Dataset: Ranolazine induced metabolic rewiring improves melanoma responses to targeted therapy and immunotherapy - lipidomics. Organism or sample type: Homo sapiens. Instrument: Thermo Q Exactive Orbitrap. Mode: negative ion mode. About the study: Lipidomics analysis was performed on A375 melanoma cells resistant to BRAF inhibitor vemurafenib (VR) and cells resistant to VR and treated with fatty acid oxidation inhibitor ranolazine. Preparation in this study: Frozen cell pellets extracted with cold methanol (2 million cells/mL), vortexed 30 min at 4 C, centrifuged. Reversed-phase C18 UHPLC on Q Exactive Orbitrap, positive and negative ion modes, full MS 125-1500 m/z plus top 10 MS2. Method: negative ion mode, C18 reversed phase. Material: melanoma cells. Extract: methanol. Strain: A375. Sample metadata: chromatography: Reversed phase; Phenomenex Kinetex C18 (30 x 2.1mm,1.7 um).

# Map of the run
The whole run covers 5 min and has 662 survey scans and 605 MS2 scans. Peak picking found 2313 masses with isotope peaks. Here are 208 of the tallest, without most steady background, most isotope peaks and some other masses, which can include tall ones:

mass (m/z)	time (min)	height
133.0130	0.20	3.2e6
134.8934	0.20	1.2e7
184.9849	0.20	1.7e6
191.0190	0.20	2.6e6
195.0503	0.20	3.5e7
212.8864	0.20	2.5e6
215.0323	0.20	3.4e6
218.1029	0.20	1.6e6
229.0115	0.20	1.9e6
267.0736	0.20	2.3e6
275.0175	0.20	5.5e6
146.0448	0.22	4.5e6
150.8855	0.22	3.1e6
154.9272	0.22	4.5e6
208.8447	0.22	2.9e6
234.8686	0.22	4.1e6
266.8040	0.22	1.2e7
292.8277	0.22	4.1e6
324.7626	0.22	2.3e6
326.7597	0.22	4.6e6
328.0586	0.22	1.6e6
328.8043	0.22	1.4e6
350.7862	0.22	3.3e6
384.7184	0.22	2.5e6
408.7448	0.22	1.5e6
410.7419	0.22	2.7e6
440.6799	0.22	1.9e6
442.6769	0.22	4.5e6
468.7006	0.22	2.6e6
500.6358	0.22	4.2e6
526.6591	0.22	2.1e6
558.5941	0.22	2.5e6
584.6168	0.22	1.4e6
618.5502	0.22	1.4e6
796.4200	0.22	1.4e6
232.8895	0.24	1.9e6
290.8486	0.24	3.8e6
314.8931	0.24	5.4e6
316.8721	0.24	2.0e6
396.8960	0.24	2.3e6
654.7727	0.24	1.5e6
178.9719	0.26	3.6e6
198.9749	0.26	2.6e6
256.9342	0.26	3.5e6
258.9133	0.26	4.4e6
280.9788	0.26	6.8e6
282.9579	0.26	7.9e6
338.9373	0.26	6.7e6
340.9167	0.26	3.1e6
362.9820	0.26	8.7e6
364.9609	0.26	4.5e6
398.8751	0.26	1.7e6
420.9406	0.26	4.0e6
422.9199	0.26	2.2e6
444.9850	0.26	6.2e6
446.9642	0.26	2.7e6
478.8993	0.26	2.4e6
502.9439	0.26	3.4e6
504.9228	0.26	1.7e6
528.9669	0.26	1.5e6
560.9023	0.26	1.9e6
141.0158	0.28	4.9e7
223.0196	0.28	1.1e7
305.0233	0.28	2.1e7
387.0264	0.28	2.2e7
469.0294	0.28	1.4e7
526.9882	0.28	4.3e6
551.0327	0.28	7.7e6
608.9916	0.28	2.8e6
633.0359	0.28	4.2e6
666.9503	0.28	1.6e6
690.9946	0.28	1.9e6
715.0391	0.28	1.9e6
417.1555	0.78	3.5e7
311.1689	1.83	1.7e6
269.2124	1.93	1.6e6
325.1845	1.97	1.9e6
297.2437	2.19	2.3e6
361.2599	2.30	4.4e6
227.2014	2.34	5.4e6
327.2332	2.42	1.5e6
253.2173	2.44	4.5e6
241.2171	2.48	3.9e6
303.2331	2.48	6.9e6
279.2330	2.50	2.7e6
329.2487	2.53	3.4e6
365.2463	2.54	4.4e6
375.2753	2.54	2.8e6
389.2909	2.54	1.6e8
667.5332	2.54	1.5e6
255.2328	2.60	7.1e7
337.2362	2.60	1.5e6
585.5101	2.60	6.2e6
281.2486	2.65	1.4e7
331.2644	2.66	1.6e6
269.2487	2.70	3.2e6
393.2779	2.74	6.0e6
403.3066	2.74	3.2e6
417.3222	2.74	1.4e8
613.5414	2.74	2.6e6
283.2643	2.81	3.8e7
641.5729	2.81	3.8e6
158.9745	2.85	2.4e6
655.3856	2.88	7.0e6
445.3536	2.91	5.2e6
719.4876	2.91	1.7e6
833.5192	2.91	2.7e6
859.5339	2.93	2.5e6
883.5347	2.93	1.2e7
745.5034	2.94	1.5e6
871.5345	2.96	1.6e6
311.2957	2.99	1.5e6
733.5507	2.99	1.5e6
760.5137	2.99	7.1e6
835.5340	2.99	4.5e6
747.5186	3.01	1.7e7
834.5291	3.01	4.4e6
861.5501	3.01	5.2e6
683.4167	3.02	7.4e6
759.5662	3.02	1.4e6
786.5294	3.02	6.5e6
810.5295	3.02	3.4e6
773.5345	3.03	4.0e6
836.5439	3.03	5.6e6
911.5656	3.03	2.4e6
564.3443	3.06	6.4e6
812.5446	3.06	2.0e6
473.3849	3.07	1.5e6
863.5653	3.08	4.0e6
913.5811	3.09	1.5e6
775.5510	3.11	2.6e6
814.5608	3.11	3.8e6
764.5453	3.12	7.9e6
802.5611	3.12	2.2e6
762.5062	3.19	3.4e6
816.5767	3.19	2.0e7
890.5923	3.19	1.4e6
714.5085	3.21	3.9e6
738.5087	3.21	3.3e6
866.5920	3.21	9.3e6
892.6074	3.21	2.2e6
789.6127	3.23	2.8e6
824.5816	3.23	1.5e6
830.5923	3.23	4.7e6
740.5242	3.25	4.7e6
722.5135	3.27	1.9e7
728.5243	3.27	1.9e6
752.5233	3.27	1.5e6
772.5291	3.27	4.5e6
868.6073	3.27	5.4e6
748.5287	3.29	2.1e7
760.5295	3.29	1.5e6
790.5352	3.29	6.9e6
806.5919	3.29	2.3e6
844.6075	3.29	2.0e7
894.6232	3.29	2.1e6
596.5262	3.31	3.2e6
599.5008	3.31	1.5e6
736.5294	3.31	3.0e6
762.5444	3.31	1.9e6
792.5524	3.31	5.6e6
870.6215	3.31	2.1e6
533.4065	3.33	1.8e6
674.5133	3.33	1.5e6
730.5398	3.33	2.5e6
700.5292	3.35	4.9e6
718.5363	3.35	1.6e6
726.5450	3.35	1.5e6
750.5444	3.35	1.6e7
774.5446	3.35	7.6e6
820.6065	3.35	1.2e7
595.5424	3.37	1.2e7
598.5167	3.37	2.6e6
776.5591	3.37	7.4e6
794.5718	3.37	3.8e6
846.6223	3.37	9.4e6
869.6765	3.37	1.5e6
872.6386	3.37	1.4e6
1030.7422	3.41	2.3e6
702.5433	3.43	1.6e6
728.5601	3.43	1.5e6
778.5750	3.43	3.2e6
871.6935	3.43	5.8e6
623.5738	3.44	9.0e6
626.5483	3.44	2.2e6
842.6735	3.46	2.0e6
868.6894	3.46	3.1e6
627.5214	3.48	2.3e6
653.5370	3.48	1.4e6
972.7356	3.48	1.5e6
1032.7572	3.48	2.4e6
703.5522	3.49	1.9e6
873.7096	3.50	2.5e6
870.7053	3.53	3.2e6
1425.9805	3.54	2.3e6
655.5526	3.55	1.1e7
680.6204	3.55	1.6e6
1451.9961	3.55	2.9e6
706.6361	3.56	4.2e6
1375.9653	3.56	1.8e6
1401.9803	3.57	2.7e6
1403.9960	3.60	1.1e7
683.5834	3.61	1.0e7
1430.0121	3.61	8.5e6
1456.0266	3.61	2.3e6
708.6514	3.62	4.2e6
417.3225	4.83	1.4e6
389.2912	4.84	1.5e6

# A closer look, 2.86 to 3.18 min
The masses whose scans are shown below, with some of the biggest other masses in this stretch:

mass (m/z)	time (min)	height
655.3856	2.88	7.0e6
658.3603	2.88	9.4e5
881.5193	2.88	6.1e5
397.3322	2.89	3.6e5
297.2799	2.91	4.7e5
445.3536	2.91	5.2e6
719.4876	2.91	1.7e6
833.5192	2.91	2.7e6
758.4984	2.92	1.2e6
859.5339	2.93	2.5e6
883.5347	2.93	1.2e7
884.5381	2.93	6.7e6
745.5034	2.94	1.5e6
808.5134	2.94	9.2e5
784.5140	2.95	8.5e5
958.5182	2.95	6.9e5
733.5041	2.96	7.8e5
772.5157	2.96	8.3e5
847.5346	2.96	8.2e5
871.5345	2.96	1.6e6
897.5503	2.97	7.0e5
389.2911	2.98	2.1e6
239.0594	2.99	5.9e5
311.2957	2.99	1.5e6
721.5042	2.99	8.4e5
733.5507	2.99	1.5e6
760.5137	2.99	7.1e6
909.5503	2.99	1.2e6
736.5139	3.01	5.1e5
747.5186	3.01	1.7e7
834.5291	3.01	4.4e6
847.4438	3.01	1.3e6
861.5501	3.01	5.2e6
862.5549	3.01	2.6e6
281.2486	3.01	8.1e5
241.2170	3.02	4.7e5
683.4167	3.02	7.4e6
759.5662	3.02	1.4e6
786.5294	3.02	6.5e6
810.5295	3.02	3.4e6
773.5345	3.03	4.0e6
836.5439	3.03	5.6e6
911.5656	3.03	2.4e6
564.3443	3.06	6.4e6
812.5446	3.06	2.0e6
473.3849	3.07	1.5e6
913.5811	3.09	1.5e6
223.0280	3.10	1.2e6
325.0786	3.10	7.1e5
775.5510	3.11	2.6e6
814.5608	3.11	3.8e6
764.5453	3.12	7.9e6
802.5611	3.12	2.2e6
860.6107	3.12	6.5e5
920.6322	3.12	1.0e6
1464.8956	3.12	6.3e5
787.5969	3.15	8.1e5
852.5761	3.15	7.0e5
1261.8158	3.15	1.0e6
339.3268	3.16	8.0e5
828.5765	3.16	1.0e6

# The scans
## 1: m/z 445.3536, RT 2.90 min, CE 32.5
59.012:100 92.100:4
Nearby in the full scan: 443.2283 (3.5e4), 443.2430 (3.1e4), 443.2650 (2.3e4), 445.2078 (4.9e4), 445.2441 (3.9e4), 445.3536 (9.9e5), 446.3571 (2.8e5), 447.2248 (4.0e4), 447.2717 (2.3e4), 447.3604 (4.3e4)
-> Ion formula probably C25H49O6-.

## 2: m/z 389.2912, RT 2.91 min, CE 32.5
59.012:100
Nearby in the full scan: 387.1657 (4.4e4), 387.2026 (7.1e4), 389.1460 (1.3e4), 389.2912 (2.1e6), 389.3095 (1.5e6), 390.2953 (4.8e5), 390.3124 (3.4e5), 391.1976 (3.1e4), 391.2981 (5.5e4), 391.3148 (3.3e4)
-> Ion formula probably C21H41O6-. This scan alone may not settle the call.

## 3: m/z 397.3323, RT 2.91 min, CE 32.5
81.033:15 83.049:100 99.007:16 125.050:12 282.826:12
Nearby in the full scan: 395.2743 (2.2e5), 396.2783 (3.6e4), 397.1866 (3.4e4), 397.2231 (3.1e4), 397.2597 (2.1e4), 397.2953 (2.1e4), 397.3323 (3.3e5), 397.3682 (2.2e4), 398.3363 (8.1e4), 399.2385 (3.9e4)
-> Ion formula probably C24H45O4-. This scan alone may not settle the call.

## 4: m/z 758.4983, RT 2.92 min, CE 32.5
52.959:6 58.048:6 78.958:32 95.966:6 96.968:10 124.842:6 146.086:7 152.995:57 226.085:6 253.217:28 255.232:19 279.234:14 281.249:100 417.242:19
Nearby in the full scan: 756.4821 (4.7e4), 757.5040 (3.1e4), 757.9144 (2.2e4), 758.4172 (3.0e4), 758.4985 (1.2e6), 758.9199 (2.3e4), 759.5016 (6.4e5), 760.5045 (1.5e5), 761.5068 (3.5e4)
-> C40H73NO10P-; most likely C40H74NO10P as [M-H]-. No structure assigned. This scan alone may not settle the call. Confidence 0.93.

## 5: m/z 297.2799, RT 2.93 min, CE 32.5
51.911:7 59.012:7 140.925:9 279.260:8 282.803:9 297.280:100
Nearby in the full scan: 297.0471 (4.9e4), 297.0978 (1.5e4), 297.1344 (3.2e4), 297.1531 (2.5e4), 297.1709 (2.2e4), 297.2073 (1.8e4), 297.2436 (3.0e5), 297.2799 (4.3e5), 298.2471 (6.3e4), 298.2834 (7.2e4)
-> Ion formula probably C19H37O2-. The spectrum may be mixed.

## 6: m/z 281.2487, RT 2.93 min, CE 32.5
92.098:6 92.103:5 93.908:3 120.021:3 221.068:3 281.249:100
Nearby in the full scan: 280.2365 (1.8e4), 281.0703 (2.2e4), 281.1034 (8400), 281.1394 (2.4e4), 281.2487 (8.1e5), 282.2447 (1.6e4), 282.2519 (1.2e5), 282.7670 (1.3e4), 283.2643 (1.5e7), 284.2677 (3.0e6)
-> Ion formula probably C18H33O2-. Possibly formed in the source.

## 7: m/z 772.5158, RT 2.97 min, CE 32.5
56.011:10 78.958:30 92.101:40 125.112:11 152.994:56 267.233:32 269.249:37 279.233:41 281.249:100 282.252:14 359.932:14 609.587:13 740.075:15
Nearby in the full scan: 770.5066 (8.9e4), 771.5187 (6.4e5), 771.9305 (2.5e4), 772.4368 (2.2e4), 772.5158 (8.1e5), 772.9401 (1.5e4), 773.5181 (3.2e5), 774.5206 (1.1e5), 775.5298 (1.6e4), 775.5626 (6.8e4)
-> Ion formula probably C41H75NO10P-. This scan alone may not settle the call.

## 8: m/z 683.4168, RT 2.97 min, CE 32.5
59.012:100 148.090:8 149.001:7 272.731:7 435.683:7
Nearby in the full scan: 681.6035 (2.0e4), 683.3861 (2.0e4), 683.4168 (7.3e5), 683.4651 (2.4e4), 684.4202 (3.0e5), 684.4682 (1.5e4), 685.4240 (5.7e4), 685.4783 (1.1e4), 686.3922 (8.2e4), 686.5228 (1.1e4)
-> Ion formula probably C40H59O9-. This scan alone may not settle the call.

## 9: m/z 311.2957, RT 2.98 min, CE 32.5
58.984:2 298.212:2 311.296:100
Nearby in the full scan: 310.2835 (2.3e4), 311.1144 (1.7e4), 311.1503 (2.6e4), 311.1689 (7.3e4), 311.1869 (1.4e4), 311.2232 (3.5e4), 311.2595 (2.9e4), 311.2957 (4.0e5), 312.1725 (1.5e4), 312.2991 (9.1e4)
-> Ion formula probably C20H39O2-. This scan alone may not settle the call.

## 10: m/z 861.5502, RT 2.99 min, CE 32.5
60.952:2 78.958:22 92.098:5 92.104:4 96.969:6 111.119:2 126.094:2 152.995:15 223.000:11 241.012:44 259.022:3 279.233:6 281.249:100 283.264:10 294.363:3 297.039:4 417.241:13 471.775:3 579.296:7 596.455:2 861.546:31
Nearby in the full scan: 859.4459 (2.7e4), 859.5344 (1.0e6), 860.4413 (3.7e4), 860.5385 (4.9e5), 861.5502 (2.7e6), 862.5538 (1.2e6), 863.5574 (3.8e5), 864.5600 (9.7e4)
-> [M-H]- of PI 18:1_18:1, C45H83O13P (rule-based lipid annotation).

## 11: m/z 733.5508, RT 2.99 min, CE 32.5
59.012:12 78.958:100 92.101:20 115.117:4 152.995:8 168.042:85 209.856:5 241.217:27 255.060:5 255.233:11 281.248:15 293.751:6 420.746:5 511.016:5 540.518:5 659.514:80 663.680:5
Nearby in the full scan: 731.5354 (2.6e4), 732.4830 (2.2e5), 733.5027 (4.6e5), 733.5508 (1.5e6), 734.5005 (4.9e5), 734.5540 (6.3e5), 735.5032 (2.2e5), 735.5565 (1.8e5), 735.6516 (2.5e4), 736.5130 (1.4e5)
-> The ion is C39H78N2O8P-.

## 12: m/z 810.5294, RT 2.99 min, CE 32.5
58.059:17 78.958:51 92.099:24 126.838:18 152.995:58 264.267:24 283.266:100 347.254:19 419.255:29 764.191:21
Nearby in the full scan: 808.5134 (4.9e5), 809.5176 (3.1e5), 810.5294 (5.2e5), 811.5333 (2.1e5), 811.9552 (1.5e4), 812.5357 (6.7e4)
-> Ion formula probably C44H77NO10P-. This scan alone may not settle the call.

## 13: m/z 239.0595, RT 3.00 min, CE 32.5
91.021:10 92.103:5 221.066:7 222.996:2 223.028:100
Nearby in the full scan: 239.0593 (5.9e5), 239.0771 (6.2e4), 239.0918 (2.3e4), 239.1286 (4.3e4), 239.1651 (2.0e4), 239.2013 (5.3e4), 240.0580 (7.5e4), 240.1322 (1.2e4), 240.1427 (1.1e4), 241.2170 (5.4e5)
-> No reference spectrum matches. Ranked ion formulas (unconfirmed): C11H12ClN2O2-, score 0.36; C8H15O6S-, score 0.14.

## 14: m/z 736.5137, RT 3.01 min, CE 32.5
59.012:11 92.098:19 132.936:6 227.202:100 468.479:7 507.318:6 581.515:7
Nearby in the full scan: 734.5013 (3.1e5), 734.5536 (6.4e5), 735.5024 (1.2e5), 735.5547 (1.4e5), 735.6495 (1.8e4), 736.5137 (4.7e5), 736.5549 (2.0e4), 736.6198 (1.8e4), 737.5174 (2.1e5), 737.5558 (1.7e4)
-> Probably PC 28:0, C36H72NO8P, as [M+CH3COO]-. Confidence 0.83.

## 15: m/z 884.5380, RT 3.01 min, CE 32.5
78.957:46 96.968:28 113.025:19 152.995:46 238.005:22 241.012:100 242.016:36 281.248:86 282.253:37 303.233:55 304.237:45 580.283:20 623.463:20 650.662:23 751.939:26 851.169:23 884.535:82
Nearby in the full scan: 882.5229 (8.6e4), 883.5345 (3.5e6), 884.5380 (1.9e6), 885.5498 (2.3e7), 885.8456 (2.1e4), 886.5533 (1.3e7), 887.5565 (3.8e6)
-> [M-H]- of PI 38:5, C47H81O13P. The selected precursor is its M+1 isotope peak. Confidence 0.92.

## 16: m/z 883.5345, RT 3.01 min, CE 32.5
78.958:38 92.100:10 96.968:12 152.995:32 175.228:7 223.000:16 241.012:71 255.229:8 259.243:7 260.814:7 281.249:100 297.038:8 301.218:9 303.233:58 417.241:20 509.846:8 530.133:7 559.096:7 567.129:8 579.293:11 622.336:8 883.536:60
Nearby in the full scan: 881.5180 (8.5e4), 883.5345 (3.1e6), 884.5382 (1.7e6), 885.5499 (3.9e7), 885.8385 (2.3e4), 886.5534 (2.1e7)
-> phosphatidylinositol; PI 18:1_20:4; C47H81O13P; [M-H]-.

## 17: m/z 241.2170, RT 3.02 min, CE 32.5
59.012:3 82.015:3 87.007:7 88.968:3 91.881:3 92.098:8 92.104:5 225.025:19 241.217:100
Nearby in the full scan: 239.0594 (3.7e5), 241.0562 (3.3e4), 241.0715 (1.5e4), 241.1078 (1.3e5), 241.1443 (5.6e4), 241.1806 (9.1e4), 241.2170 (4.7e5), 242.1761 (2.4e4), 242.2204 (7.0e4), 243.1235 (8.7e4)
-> Ion formula probably C15H29O2-. Possibly formed in the source.

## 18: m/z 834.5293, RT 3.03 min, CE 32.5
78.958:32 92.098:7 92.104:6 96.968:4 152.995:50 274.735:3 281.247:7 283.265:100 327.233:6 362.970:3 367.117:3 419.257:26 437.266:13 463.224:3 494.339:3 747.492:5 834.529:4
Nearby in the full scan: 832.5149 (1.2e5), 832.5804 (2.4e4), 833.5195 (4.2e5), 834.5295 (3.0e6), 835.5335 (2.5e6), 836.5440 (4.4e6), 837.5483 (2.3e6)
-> C46H77NO10P-; most likely C46H78NO10P as [M-H]-. No structure assigned. Confidence 0.97. Class: Glycerophospholipids.

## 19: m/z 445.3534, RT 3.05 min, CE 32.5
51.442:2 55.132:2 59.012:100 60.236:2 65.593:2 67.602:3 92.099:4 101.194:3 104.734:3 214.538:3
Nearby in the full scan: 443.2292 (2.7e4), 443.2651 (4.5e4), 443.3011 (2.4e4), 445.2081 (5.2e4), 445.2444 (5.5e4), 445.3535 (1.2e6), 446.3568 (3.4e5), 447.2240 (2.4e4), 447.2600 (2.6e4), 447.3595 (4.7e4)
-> Ion formula probably C25H49O6-. This scan alone may not settle the call.

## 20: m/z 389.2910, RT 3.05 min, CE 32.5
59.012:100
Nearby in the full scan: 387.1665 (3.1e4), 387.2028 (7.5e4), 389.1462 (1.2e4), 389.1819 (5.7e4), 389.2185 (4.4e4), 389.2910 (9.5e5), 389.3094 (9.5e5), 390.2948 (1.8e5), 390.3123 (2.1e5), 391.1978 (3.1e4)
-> Ion formula probably C21H41O6-. The spectrum may be mixed.

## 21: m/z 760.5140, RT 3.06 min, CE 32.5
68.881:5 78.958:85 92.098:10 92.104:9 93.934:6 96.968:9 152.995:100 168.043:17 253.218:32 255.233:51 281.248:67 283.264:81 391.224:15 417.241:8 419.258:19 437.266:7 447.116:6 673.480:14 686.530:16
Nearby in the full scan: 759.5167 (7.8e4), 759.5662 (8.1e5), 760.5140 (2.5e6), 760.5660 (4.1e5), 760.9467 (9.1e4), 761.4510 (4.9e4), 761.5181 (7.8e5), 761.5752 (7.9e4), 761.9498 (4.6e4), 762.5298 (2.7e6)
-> PS 34:1, C40H76NO10P, [M-H]-; phosphatidylserine by its class-specific fragments.

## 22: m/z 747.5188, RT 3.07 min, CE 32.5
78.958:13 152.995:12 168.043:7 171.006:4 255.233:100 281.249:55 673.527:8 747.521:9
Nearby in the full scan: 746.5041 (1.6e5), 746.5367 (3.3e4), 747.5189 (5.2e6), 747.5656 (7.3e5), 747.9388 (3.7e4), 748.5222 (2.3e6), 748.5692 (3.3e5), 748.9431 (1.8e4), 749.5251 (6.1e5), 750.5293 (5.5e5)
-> Lipid: PG 16:0_18:1 (C40H77O10P, [M-H]-).

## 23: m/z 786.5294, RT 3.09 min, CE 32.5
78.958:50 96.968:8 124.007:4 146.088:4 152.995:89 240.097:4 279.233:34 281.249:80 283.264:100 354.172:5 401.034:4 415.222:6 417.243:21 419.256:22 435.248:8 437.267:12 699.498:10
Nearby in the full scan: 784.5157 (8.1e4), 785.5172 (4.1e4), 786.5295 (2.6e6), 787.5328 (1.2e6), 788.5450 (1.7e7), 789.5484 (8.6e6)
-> Level 3: PS 36:2 | C42H78NO10P | [M-H]-.

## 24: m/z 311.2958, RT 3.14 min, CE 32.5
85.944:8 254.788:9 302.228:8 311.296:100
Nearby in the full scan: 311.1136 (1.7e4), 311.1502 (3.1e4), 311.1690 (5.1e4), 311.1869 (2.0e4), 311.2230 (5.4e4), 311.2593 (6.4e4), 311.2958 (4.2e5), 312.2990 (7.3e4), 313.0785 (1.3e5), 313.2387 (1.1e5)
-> Ion formula probably C20H39O2-.

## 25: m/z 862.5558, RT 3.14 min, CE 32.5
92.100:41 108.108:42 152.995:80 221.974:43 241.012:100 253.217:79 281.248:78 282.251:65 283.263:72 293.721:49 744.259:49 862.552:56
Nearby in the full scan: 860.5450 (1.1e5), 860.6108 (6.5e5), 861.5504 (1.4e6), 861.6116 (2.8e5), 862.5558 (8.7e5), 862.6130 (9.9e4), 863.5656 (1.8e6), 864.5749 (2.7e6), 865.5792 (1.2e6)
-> Probably PI 36:2, C45H83O13P, as [M-H]-. The selected precursor is its M+1 isotope peak. Confidence 0.74.

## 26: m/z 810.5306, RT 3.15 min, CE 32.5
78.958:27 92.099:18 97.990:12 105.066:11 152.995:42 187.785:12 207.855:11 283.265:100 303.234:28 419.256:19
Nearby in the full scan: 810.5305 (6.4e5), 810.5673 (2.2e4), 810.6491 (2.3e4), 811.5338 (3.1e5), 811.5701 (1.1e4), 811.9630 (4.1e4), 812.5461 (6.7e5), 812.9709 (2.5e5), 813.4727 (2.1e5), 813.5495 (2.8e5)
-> The ion is C44H77NO10P-.

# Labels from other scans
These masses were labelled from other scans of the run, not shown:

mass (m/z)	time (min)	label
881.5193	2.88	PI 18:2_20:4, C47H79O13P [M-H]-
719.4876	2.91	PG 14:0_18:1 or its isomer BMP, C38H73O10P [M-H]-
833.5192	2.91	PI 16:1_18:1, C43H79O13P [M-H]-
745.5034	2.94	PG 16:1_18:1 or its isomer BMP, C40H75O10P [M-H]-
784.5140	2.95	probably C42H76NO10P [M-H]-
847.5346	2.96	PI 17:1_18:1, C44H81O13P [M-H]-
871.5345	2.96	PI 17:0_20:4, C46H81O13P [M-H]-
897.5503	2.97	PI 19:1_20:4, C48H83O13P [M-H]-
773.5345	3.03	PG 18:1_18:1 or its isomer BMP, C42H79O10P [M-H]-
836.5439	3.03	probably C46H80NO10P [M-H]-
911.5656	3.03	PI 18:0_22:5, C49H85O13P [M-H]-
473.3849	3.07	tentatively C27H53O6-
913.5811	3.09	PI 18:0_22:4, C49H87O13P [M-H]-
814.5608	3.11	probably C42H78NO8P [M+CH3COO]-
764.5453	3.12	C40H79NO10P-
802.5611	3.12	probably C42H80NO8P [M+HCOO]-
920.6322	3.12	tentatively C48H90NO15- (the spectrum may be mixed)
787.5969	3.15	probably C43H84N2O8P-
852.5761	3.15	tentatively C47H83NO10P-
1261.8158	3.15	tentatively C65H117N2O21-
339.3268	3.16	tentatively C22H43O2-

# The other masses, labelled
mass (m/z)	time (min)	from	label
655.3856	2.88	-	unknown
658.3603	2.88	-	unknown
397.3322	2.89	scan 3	tentatively C24H45O4-
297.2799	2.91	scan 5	tentatively C19H37O2- (the spectrum may be mixed)
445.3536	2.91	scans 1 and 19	tentatively C25H49O6-
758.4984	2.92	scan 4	probably C40H74NO10P [M-H]-
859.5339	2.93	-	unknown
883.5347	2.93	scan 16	PI 18:1_20:4, C47H81O13P [M-H]-
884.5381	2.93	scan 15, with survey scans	probably an isotope peak of 883.5347
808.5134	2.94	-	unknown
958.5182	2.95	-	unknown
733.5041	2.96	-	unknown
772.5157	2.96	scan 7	tentatively C41H75NO10P-
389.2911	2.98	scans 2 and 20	tentatively C21H41O6-
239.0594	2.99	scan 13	unknown
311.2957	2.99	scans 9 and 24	tentatively C20H39O2-
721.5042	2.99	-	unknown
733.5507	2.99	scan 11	probably C39H78N2O8P-
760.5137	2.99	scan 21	PS 34:1, C40H76NO10P [M-H]-
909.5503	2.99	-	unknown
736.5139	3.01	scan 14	likely PC 28:0, C36H72NO8P [M+CH3COO]-
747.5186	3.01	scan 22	PG 16:0_18:1 or its isomer BMP, C40H77O10P [M-H]-
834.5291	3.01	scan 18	probably C46H78NO10P [M-H]-
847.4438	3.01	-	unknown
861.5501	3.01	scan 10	PI 18:1_18:1, C45H83O13P [M-H]-
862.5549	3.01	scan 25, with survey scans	probably an isotope peak of 861.5501
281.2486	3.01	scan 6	tentatively C18H33O2-
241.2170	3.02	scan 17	tentatively C15H29O2-
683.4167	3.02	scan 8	tentatively C40H59O9-
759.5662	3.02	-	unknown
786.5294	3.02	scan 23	PS 36:2, C42H78NO10P [M-H]-
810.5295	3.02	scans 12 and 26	tentatively C44H77NO10P-
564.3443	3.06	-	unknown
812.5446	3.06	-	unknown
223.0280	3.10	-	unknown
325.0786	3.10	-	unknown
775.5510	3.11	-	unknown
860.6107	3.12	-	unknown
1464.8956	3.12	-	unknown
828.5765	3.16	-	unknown